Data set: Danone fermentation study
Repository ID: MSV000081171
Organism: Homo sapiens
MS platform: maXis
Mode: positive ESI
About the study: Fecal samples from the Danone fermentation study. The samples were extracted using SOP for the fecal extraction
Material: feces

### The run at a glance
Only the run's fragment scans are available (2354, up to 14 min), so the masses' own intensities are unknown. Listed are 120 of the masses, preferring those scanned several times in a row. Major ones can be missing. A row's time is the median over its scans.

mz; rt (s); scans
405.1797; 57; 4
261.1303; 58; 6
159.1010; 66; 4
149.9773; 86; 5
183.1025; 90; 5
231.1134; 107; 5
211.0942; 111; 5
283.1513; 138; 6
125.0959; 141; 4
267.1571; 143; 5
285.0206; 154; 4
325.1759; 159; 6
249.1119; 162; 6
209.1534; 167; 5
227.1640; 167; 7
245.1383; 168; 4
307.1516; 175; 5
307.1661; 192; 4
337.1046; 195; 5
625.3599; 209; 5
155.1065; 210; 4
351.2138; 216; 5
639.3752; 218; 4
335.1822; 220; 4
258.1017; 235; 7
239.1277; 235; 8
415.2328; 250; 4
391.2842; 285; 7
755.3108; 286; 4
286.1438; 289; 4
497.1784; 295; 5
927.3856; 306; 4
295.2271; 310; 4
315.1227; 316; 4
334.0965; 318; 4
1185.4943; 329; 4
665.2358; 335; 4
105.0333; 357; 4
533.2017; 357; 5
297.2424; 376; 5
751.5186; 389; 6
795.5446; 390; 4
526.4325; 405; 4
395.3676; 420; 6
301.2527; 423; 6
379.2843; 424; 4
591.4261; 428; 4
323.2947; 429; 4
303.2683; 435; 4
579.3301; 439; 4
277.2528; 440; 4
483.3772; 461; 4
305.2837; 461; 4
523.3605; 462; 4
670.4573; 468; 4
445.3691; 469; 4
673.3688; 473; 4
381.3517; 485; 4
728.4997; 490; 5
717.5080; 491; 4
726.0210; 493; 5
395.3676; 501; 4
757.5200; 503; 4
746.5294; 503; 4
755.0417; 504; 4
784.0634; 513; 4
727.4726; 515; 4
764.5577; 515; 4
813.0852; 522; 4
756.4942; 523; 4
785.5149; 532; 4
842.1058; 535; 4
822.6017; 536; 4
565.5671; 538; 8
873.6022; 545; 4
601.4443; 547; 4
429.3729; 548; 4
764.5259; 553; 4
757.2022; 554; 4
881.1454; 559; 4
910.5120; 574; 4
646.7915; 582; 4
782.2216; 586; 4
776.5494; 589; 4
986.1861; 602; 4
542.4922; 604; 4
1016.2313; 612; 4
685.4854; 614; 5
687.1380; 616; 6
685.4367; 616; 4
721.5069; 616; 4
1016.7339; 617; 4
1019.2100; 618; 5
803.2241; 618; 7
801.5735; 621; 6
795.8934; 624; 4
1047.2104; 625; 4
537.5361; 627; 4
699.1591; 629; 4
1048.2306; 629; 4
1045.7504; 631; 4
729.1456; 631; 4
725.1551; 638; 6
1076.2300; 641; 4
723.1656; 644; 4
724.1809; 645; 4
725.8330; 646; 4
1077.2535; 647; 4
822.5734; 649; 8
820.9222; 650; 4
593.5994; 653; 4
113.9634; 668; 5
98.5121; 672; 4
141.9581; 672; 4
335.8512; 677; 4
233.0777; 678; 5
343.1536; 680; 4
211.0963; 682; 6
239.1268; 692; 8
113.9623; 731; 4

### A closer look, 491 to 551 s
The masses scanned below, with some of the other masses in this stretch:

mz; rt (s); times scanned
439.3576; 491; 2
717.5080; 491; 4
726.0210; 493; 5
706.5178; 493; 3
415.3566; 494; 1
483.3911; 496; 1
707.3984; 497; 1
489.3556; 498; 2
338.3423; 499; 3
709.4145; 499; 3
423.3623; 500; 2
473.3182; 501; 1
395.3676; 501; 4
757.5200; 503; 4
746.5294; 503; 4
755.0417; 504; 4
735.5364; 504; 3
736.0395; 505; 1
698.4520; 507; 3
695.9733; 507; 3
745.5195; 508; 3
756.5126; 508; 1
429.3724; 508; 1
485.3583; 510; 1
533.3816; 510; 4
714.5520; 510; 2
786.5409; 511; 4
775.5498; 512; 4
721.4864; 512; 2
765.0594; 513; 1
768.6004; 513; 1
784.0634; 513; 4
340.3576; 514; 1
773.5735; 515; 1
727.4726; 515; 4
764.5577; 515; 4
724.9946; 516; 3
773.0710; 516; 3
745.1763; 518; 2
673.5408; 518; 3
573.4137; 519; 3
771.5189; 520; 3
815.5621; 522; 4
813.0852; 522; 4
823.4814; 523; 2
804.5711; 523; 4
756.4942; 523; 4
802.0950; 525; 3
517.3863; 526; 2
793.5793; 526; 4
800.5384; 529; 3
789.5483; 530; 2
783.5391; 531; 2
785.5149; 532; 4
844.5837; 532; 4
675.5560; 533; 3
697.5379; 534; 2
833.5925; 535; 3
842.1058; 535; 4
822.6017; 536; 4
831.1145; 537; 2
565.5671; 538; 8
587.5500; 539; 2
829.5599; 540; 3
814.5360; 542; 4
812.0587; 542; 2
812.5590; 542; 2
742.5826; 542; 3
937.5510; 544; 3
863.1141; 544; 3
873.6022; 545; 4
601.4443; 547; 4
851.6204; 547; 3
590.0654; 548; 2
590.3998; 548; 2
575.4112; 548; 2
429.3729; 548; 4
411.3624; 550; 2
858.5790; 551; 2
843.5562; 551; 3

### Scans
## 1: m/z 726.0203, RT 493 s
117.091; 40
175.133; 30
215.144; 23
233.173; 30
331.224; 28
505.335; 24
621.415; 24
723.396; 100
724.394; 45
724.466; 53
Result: Small ions: 117.091 C6H13O2+.

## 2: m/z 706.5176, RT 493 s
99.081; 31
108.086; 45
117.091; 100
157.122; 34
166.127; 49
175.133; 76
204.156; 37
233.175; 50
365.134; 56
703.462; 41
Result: Small ions: 157.122 C9H17O2+, 117.091 C6H13O2+.

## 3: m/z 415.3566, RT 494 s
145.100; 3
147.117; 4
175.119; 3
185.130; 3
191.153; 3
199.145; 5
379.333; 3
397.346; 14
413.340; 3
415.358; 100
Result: Composition C28H47O2+; not identified further.

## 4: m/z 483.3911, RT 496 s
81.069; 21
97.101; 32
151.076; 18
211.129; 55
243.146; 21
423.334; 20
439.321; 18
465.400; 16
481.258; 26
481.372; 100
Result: Small ions: 97.101 C7H13+.

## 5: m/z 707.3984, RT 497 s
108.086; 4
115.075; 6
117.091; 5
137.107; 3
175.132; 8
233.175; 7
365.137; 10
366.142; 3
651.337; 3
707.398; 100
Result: Small ions: 137.107 C8H13N2+, 117.091 C6H13O2+, 115.075 C6H11O2+.

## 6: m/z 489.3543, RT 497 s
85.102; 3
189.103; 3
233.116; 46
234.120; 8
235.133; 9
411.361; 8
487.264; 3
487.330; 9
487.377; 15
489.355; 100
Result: Composition C28H50NaO5+; not identified further. A better scan would help confirm this.

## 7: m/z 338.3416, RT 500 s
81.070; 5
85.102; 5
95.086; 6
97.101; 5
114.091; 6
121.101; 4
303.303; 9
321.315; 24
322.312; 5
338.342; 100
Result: Probably FA 22:1 amide, C22H43NO, as [M+H]+. Estimated probability 0.77.
Peaks: 81.070 C6H9+ | 85.102 C6H13+ | 95.086 C7H11+ | 97.101 C7H13+ | 114.091 C6H12NO+ | 121.101 C9H13+ | 321.315 C22H41O+ (loss of NH3) | 338.342 C22H44NO+ precursor

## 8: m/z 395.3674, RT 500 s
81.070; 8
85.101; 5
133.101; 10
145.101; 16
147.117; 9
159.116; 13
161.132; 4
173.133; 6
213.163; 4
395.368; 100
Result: Best ion formula, uncertain: C29H47+. Estimated probability 0.88.
Peaks: 81.070 C6H9+ | 85.101 C6H13+ | 133.101 C10H13+ | 145.101 C11H13+ | 147.117 C11H15+ | 159.116 C12H15+ | 161.132 C12H17+ | 173.133 C13H17+ | 213.163 C16H21+ | 395.368 C29H47+ precursor
Chance of each structure: Ikshusterol, CCC(CCC(C)C1CCC2C3C(O)C=C4CC(O)CCC4(C)C3CCC12C)C(C)C as [M+H-2H2O]+ 0.19 | Stigmast-4-ene-3,6-diol, CCC(CCC(C)C1CCC2C3CC(O)C4=CC(O)CCC4(C)C3CCC12C)C(C)C as [M+H-2H2O]+ 0.04 | CCC(CCC(C)C1CCC2C3C=CC4=CC=CCC4(C)C3CCC12C)C(C)C as [M+H]+ 0.04 | none of these 0.73

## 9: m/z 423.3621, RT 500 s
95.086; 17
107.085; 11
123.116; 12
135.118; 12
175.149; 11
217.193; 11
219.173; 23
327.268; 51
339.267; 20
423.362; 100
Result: Likely formula C30H46O ([M+H]+, ion C30H47O+). Estimated probability 0.83.
Peaks: 95.086 C7H11+ | 107.085 C8H11+ | 123.116 C9H15+ | 219.173 C15H23O+ | 327.268 C23H35O+ (loss of C7H12) | 339.267 C24H35O+ (loss of C6H12) | 423.362 C30H47O+ precursor

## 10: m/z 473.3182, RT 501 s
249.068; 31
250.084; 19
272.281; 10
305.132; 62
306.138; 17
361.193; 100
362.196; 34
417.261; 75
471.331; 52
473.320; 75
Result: No annotation.

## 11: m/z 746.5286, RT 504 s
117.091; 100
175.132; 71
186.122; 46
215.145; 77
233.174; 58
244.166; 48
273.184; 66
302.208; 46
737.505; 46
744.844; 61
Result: Small ions: 117.091 C6H13O2+.

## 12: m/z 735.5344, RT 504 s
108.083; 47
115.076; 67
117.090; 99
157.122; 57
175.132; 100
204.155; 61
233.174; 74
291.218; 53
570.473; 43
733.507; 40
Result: Small ions: 157.122 C9H17O2+, 117.090 C6H13O2+, 115.076 C6H11O2+.

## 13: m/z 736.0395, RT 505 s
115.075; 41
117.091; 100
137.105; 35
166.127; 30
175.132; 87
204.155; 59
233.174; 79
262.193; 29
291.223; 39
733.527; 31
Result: Small ions: 117.091 C6H13O2+, 115.075 C6H11O2+.

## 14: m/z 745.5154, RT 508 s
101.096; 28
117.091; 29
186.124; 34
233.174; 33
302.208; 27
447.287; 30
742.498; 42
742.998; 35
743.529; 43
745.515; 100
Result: Small ions: 117.091 C6H13O2+, 101.096 C6H13O+.

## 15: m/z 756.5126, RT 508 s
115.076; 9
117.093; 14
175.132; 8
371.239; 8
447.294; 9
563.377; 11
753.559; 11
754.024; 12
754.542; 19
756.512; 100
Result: Best ion formula, uncertain: C41H71N3NaO8+. Another ion of the same compound would help confirm this. Estimated probability 0.64.
Peaks: 115.076 C6H11O2+ | 175.132 C9H19O3+ | 371.239 C18H36NaO6+ | 447.294 C23H43O8+ | 563.377 C30H54NNaO7+• | 756.512 C41H71N3NaO8+ precursor

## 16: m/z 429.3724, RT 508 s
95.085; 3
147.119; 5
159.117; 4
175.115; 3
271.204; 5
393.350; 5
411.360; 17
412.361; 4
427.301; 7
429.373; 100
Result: Composition C29H49O2+; not identified further.

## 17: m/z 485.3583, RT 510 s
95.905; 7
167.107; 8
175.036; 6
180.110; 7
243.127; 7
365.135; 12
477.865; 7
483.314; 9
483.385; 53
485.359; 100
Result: Best ion formula, uncertain: C29H50NaO4+. Another ion of the same compound would help confirm this.

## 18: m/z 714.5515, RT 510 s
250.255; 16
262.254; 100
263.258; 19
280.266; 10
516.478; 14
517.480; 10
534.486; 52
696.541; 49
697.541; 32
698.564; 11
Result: Composition C40H76NO9+; not identified further. A better scan would help confirm this.

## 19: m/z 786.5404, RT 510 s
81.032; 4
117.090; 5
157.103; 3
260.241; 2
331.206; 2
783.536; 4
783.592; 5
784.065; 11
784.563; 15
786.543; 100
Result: Best ion formula, uncertain: C46H77NO7P+. A better scan would help confirm this.

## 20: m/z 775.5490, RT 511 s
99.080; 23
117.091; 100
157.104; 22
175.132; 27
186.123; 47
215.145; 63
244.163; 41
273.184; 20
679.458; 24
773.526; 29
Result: Small ions: 117.091 C6H13O2+, 99.080 C6H11O+.

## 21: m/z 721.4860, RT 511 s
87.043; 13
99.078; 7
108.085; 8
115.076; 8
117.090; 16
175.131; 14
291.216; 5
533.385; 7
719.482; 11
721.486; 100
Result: Best ion formula, uncertain: C39H70NaO10+. A better scan would help confirm this.

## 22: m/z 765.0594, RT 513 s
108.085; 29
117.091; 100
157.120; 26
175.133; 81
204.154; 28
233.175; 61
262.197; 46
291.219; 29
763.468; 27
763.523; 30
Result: Small ions: 117.091 C6H13O2+.

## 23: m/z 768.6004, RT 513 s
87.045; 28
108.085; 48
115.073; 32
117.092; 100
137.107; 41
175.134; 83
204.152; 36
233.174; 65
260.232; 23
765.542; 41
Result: Best ion formula, uncertain: C44H82NO9+. A better scan would help confirm this.

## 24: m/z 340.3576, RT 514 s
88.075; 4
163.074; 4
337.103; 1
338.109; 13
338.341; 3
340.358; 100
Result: Best ion formula, uncertain: C22H46NO+.

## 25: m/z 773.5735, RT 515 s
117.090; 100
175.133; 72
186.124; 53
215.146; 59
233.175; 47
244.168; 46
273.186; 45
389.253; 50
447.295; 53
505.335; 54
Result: No confident match or formula.

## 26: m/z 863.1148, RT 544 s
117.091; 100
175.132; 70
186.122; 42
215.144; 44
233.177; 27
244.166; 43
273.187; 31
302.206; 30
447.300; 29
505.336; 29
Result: Small ions: 117.091 C6H13O2+.

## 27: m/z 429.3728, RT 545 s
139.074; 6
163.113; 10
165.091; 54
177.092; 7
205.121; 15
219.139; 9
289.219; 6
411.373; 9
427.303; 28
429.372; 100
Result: Best ion formula, uncertain: C29H49O2+.

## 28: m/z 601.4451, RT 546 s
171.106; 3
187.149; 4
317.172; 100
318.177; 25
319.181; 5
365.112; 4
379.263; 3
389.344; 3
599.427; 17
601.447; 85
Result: Best ion formula, uncertain: C37H61O6+. A better scan would help confirm this.

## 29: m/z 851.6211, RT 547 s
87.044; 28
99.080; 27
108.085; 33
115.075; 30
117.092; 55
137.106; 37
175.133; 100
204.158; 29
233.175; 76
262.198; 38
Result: Small ions: 115.075 C6H11O2+, 99.080 C6H11O+, 87.044 C4H7O2+.

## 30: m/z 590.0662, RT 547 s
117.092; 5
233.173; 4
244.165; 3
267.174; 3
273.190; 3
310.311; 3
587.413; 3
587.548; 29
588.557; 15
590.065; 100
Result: Likely inorganic or metal-containing ion. Estimated probability 0.80.

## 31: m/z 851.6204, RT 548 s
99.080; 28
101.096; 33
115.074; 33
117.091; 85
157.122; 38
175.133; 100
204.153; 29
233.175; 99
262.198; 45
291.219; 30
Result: Small ions: 157.122 C9H17O2+, 117.091 C6H13O2+, 101.096 C6H13O+, 99.080 C6H11O+.

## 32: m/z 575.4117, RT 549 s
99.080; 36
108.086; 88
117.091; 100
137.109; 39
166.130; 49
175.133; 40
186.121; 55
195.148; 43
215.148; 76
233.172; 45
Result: Small ions: 117.091 C6H13O2+.

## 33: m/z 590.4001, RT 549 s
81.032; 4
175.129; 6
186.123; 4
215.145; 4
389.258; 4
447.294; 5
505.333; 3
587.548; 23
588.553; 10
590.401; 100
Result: No annotation.

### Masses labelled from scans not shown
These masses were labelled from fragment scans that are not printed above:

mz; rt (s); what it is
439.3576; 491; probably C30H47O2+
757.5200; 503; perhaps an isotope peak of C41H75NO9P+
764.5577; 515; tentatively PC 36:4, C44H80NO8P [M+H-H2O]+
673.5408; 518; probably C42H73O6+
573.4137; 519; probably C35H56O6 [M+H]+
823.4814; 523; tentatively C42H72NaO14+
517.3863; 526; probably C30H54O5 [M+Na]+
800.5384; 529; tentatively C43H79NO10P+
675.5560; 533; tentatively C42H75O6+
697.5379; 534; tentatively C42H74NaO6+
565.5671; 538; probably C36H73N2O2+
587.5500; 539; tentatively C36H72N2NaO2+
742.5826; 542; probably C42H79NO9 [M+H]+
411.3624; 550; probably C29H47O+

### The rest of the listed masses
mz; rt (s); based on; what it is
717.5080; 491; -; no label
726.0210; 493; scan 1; no label
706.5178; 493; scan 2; no label
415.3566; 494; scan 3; probably C28H47O2+
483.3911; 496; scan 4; no label
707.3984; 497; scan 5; no label
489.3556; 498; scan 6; probably C28H50NaO5+
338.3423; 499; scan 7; likely FA 22:1 amide, C22H43NO [M+H]+, usually a lab contaminant
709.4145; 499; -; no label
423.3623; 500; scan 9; probably C30H46O [M+H]+
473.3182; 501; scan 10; no label
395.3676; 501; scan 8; tentatively C29H47+
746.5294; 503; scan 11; no label
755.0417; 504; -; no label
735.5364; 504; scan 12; no label
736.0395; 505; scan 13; no label
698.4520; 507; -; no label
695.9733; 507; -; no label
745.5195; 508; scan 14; no label
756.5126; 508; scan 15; tentatively C41H71N3NaO8+
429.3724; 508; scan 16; probably C29H49O2+
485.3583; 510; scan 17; tentatively C29H50NaO4+
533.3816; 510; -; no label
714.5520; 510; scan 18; probably C40H76NO9+
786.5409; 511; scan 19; tentatively C46H77NO7P+
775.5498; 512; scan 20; no label
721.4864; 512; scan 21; tentatively C39H70NaO10+
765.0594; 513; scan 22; no label
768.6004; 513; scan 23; tentatively C44H82NO9+
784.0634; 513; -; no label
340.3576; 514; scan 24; tentatively C22H46NO+
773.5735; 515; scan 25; no label
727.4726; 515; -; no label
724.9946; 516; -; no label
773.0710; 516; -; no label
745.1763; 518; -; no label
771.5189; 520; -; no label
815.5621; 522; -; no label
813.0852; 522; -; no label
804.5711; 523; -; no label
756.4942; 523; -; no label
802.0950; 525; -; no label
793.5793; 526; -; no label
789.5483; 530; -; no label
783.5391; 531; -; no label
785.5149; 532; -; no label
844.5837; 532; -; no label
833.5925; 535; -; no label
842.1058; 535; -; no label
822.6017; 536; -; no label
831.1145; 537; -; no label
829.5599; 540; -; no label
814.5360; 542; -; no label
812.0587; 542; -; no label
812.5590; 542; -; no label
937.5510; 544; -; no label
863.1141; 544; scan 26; no label
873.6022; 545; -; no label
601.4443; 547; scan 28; tentatively C37H61O6+
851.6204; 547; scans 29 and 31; no label
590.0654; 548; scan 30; probably an inorganic or metal-containing ion
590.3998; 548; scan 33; no label
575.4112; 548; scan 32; no label
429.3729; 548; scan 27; tentatively C29H49O2+
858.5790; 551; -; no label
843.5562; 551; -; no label